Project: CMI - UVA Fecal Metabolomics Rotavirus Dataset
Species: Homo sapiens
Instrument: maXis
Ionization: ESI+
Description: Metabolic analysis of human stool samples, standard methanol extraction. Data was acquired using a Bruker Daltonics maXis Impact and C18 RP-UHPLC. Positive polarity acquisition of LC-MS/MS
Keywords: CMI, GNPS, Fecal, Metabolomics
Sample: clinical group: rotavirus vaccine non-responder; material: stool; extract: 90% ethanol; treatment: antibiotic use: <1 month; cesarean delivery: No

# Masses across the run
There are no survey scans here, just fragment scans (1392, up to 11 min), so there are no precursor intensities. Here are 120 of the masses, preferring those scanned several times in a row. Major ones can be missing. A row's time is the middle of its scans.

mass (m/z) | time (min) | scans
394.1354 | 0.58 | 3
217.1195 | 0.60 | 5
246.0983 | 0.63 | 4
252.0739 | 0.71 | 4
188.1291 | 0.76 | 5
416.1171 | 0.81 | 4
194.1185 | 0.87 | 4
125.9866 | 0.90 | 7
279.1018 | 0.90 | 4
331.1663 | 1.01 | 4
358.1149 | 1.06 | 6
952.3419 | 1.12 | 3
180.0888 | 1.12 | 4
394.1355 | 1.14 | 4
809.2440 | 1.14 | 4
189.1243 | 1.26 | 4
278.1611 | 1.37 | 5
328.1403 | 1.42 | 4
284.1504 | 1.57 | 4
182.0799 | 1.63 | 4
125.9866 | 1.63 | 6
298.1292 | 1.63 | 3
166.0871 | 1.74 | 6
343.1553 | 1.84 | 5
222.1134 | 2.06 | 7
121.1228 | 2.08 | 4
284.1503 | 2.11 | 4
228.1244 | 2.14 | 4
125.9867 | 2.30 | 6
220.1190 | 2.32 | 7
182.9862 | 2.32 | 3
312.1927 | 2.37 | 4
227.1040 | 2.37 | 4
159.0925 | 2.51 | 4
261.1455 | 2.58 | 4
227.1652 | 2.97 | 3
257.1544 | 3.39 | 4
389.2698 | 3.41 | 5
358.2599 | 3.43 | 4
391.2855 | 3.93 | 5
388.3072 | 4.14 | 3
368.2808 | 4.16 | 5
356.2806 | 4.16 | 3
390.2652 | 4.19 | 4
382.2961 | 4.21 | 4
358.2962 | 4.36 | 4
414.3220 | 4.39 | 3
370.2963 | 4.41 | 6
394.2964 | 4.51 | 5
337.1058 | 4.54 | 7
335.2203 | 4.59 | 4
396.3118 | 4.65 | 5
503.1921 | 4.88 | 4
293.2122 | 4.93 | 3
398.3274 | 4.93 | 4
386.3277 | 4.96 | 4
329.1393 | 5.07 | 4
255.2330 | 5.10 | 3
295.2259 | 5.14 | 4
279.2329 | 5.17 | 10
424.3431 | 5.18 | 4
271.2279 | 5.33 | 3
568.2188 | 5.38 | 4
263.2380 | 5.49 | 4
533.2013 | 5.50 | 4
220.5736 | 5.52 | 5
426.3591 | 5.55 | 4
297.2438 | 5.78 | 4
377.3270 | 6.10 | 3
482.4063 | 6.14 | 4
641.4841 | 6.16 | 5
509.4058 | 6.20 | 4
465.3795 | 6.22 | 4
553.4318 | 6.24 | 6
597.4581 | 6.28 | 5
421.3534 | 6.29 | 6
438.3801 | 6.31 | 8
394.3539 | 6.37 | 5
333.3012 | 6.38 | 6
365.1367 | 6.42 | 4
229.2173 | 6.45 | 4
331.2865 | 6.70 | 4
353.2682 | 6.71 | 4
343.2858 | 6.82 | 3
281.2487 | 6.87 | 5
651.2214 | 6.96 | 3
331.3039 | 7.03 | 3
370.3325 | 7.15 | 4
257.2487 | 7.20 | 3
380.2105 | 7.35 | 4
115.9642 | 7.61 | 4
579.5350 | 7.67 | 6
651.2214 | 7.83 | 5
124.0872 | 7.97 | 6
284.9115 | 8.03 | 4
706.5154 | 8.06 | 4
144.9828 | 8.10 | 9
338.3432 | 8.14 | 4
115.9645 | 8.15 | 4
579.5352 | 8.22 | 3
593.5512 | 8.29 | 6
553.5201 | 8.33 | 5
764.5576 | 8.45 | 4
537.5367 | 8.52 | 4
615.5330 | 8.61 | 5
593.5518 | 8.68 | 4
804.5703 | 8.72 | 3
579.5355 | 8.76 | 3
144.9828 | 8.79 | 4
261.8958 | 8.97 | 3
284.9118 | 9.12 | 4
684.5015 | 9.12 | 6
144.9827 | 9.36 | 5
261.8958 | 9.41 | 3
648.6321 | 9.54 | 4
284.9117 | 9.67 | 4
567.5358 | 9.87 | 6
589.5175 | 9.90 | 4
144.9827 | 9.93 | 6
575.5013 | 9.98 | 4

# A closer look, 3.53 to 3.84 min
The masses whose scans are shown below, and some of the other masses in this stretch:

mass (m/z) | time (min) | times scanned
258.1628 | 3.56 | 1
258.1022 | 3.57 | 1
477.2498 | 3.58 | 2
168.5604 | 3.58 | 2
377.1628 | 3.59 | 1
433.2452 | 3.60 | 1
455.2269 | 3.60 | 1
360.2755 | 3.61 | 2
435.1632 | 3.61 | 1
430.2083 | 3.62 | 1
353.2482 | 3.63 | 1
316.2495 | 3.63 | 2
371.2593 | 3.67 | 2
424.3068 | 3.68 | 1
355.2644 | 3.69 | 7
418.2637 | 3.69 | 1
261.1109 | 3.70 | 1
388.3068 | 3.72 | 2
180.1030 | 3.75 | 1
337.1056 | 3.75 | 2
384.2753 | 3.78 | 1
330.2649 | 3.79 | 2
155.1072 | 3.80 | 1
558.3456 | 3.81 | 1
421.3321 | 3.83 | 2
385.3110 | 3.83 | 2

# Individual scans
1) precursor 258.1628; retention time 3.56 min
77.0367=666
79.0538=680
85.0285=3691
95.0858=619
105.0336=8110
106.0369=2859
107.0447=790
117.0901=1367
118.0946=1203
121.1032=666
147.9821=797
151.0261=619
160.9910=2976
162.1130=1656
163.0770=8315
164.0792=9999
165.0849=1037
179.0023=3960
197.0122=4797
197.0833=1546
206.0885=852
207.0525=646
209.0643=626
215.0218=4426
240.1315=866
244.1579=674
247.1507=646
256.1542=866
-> Small ions: 95.0858 C7H11+, 79.0538 C6H7+. Formula: undetermined. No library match.

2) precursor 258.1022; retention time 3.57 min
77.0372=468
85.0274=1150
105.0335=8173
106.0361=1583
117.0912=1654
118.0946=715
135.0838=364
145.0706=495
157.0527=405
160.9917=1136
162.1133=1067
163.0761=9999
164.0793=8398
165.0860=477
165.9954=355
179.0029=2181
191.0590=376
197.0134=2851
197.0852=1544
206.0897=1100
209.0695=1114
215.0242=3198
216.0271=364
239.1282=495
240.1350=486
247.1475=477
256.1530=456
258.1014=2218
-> Small ions: 162.1133 C7H16NO3+, 117.0912 C6H13O2+. Formula: undetermined. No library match.

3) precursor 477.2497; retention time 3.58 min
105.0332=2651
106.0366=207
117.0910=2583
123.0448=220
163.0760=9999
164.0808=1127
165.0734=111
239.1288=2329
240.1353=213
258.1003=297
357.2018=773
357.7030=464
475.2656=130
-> Ion formula C26H37O8+; adduct and structure open. Confidence 0.99. Class: Benzene and substituted derivatives.

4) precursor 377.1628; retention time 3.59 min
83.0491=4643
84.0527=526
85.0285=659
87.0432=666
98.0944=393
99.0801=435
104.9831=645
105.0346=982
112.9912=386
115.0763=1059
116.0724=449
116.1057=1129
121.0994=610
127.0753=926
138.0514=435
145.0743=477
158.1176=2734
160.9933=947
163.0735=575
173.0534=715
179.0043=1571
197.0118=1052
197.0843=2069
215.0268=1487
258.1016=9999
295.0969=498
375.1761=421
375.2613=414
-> Small ions: 115.0763 C6H11O2+, 85.0285 C4H5O2+. Formula: undetermined. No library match.

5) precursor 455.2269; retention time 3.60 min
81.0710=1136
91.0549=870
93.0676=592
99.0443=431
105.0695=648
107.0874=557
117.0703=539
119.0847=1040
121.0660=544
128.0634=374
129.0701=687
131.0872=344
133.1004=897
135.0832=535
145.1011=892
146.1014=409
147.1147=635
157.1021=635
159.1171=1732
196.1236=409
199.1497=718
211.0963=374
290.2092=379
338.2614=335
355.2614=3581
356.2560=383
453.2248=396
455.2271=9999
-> Ion formula C21H36NaO9+; adduct and structure open. Another ion of the same compound would help confirm this. Confidence 0.94.

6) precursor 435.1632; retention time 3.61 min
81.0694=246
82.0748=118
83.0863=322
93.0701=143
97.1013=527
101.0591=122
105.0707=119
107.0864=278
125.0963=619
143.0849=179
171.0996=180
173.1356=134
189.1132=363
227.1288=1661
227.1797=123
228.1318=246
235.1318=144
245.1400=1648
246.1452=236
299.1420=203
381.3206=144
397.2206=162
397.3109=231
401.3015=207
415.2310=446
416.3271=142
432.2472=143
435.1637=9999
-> Ion formula probably C20H28NaO9+. Another ion of the same compound would help confirm this. Confidence 0.70.

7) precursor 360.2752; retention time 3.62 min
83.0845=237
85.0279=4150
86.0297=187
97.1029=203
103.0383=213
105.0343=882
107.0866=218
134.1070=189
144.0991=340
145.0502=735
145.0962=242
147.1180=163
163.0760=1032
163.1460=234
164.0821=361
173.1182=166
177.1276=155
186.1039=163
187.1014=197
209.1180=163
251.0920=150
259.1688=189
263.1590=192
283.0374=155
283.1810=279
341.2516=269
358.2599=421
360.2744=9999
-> Ion formula probably C19H38NO5+. This scan alone may not settle the call. Confidence 0.79.

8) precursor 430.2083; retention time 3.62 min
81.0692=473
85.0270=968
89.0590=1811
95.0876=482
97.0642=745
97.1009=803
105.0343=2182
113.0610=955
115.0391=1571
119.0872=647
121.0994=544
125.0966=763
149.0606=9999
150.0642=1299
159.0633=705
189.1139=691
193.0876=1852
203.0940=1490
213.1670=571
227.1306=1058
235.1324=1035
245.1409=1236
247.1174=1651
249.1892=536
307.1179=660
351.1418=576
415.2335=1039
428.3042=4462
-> Ion C20H32NO9+, likely [M+NH4]+ of C20H28O9; structure open. Confidence 0.91. Class: Benzene and substituted derivatives. This scan alone may not settle the call.
Chance of each structure for C20H28O9 [M+NH4]+: O=C(CCCC(=O)OCCOCCOC(=O)c1ccccc1)OCCOCCO (in silico) 0.11; none of these 0.89

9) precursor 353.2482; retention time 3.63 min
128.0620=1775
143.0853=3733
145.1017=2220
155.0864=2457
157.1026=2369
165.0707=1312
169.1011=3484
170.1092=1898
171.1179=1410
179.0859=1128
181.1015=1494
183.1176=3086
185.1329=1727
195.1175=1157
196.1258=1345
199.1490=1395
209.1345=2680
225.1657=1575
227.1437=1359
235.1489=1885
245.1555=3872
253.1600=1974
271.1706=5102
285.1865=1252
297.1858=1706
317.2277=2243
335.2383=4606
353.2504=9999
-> Ion formula C24H33O2+; adduct and structure open. Confidence 1.00. Class: Steroids and steroid derivatives.

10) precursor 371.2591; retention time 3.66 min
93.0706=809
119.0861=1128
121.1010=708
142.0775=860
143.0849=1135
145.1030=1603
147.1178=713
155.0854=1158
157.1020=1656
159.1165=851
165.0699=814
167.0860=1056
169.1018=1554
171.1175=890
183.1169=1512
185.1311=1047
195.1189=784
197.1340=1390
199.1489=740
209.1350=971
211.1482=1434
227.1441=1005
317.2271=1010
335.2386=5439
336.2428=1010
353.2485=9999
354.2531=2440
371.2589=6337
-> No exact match. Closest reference: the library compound, CC(CCC(=O)O)C1CCC2C3CC(=O)C4CC(O)CCC4(C)C3CCC12C ([M+H-H2O]+ 373.2737), shifted by -2.0157 (-H2). Ion formula C24H35O3+. The scaffold is a hypothesis.

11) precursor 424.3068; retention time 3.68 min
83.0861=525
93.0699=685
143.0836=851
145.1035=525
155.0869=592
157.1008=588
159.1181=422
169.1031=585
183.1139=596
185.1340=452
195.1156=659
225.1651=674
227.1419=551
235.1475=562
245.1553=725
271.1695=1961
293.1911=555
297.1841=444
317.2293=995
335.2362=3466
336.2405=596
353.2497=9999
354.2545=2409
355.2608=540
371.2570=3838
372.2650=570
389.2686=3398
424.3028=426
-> Losses from the precursor: H2O + NH3 to 389.2686. Tentatively 7-Ketodeoxycholic acid, CC(CCC(=O)O)C1CCC2C3C(=O)CC4CC(O)CCC4(C)C3CC(O)C12C (C24H38O5, [M+NH4]+). Confidence 0.64. Class: Steroids and steroid derivatives.
Chance of each structure for C24H38O5 [M+NH4]+: 7-Ketodeoxycholic acid, CC(CCC(=O)O)C1CCC2C3C(=O)CC4CC(O)CCC4(C)C3CC(O)C12C 0.64; none of these 0.36

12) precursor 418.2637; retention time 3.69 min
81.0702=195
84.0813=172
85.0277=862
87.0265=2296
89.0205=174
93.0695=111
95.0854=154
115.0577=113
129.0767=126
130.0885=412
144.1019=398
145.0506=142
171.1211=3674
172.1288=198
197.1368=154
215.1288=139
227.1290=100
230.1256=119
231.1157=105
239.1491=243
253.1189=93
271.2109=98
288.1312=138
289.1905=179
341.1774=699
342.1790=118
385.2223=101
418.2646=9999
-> Small ions: 81.0702 C6H9+. Formula candidates: C21H40NO5S+ 0.51. If right, neutral C21H39NO5S, [M+H]+. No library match.

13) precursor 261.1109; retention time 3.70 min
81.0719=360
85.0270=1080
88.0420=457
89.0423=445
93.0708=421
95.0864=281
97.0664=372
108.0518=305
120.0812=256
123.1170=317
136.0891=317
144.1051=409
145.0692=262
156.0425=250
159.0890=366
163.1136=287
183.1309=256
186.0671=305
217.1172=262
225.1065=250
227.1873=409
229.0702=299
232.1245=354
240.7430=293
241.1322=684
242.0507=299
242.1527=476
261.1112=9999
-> Small ions: 123.1170 C9H15+, 120.0812 C8H10N+, 95.0864 C7H11+, 93.0708 C7H9+. Formula: undetermined. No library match.

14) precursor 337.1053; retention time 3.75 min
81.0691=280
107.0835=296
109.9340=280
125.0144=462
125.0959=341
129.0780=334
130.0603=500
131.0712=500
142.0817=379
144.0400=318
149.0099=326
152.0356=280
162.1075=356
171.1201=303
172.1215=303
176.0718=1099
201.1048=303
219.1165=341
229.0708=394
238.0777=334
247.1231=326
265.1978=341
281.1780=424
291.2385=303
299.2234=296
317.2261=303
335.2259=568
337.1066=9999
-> Ion formula probably C18H18NaO5+. This scan alone may not settle the call.

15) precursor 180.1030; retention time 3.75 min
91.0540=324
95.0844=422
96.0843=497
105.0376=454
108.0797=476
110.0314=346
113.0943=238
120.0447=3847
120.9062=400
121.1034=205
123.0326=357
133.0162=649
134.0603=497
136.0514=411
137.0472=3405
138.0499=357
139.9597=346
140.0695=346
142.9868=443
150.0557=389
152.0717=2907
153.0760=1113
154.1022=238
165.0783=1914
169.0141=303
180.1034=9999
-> Losses from the precursor: C2H4 to 152.0717, C2H6O to 134.0603. Ion C10H14NO2+, likely [M+H]+ of C10H13NO2; structure open. Confidence 0.92. Class: Benzene and substituted derivatives. This scan alone may not settle the call.
Chance of each structure for C10H13NO2 [M+H]+: ethyl 4-(methylamino)benzoate, CCOC(=O)c1ccc(NC)cc1 0.48; none of these 0.52

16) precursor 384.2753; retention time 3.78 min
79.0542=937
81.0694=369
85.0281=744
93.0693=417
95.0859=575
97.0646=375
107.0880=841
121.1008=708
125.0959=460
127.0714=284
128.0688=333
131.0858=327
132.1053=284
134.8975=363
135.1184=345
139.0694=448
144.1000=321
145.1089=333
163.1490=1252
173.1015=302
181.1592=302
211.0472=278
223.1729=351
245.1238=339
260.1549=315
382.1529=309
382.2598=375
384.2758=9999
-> Ion formula probably C21H38NO5+.

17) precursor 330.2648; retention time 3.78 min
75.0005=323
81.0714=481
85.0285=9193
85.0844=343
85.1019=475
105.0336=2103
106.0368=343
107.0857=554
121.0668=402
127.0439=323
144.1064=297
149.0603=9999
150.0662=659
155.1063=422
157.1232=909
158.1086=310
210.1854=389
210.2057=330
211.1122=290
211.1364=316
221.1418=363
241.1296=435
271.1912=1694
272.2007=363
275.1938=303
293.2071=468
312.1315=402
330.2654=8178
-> Ion formula C18H36NO4+; adduct and structure open. Confidence 0.98. Class: Fatty Acyls.

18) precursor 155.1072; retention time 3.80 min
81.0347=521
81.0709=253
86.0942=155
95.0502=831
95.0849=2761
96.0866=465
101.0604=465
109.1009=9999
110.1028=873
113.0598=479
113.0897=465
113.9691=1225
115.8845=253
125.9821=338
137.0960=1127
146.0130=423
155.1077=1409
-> Losses from the precursor: H2O to 137.0960, CH2O2 to 109.1009, C2H4O2 to 95.0849. Ion C9H15O2+, likely [M+H]+ of C9H14O2; structure open. This scan alone may not settle the call. Confidence 0.85.

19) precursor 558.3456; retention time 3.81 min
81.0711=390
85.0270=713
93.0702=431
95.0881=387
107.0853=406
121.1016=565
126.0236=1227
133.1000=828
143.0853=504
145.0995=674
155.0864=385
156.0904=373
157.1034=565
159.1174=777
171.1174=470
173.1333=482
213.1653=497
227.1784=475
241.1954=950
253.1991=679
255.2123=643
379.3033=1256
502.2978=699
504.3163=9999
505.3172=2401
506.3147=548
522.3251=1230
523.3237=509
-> Losses from the precursor: 2 H2O to 522.3251. Tentatively CC(CCCC(C)C1CCC2C3C(O)CC4CC(O)CCC4(C)C3CC(O)C12C)C(=O)NCCS(=O)(=O)O or a related isomer (C29H51NO7S, [M+H]+). Confidence 0.50. Class: Steroids and steroid derivatives.
Chance of each structure for C29H51NO7S [M+H]+: CC(CCCC(C)C1CCC2C3C(O)CC4CC(O)CCC4(C)C3CC(O)C12C)C(=O)NCCS(=O)(=O)O 0.40; CC(CCCC(C)C1CCC2C3C(O)CC4CC(O)CC(O)C4(C)C3CCC12C)C(=O)NCCS(=O)(=O)O 0.06; none of these 0.54

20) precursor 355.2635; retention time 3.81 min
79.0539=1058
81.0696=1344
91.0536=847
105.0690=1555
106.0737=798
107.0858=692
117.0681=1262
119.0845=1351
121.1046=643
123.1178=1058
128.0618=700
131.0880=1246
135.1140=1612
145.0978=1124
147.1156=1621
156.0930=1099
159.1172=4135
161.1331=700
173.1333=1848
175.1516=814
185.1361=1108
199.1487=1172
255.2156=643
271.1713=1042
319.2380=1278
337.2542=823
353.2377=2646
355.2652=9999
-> Ion formula C24H35O2+; adduct and structure open.

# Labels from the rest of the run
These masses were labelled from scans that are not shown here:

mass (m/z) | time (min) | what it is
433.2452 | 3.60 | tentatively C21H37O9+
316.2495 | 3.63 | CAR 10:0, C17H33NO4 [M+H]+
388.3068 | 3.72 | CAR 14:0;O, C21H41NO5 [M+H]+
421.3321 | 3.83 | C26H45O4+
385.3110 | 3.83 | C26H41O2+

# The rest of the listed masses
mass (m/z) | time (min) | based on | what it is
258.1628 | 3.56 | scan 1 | no label
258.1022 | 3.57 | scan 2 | no label
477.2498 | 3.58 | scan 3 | C26H37O8+
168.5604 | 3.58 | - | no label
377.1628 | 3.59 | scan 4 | no label
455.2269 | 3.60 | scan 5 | probably C21H36NaO9+
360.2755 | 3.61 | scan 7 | tentatively C19H38NO5+
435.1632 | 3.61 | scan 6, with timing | probably [M+Na]+ of the molecule that gives 430.2083 (C20H28O9)
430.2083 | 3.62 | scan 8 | probably C20H28O9 [M+NH4]+
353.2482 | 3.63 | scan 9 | C24H33O2+
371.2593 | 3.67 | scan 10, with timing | probably [M+H-2H2O]+ of the molecule that gives 424.3068 (tentatively 7-Ketodeoxycholic acid)
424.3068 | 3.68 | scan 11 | tentatively 7-Ketodeoxycholic acid, C24H38O5 [M+NH4]+
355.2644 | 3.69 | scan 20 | probably C24H35O2+
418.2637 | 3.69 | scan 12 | no label
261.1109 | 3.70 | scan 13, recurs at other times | no label (perhaps background, or a peak's tail)
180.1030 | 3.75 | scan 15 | probably C10H13NO2 [M+H]+
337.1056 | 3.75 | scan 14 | tentatively C18H18NaO5+
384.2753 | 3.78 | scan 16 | tentatively C21H38NO5+
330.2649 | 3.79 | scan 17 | C18H36NO4+
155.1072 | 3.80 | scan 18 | probably C9H14O2 [M+H]+
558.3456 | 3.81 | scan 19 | tentatively CC(CCCC(C)C1CCC2C3C(O)CC4CC(O)CCC4(C)C3CC(O)C12C)C(=O)NCCS(=O)(=O)O or an isomer, C29H51NO7S [M+H]+

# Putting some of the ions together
- At 3.62 min, 2 masses probably come from one molecule, C20H28O9: 430.2083 [M+NH4]+ and 435.1632 [M+Na]+.
- At 3.68 min, 2 masses probably come from one molecule, tentatively 7-Ketodeoxycholic acid (C24H38O5): 424.3068 [M+NH4]+ and 371.2593 [M+H-2H2O]+.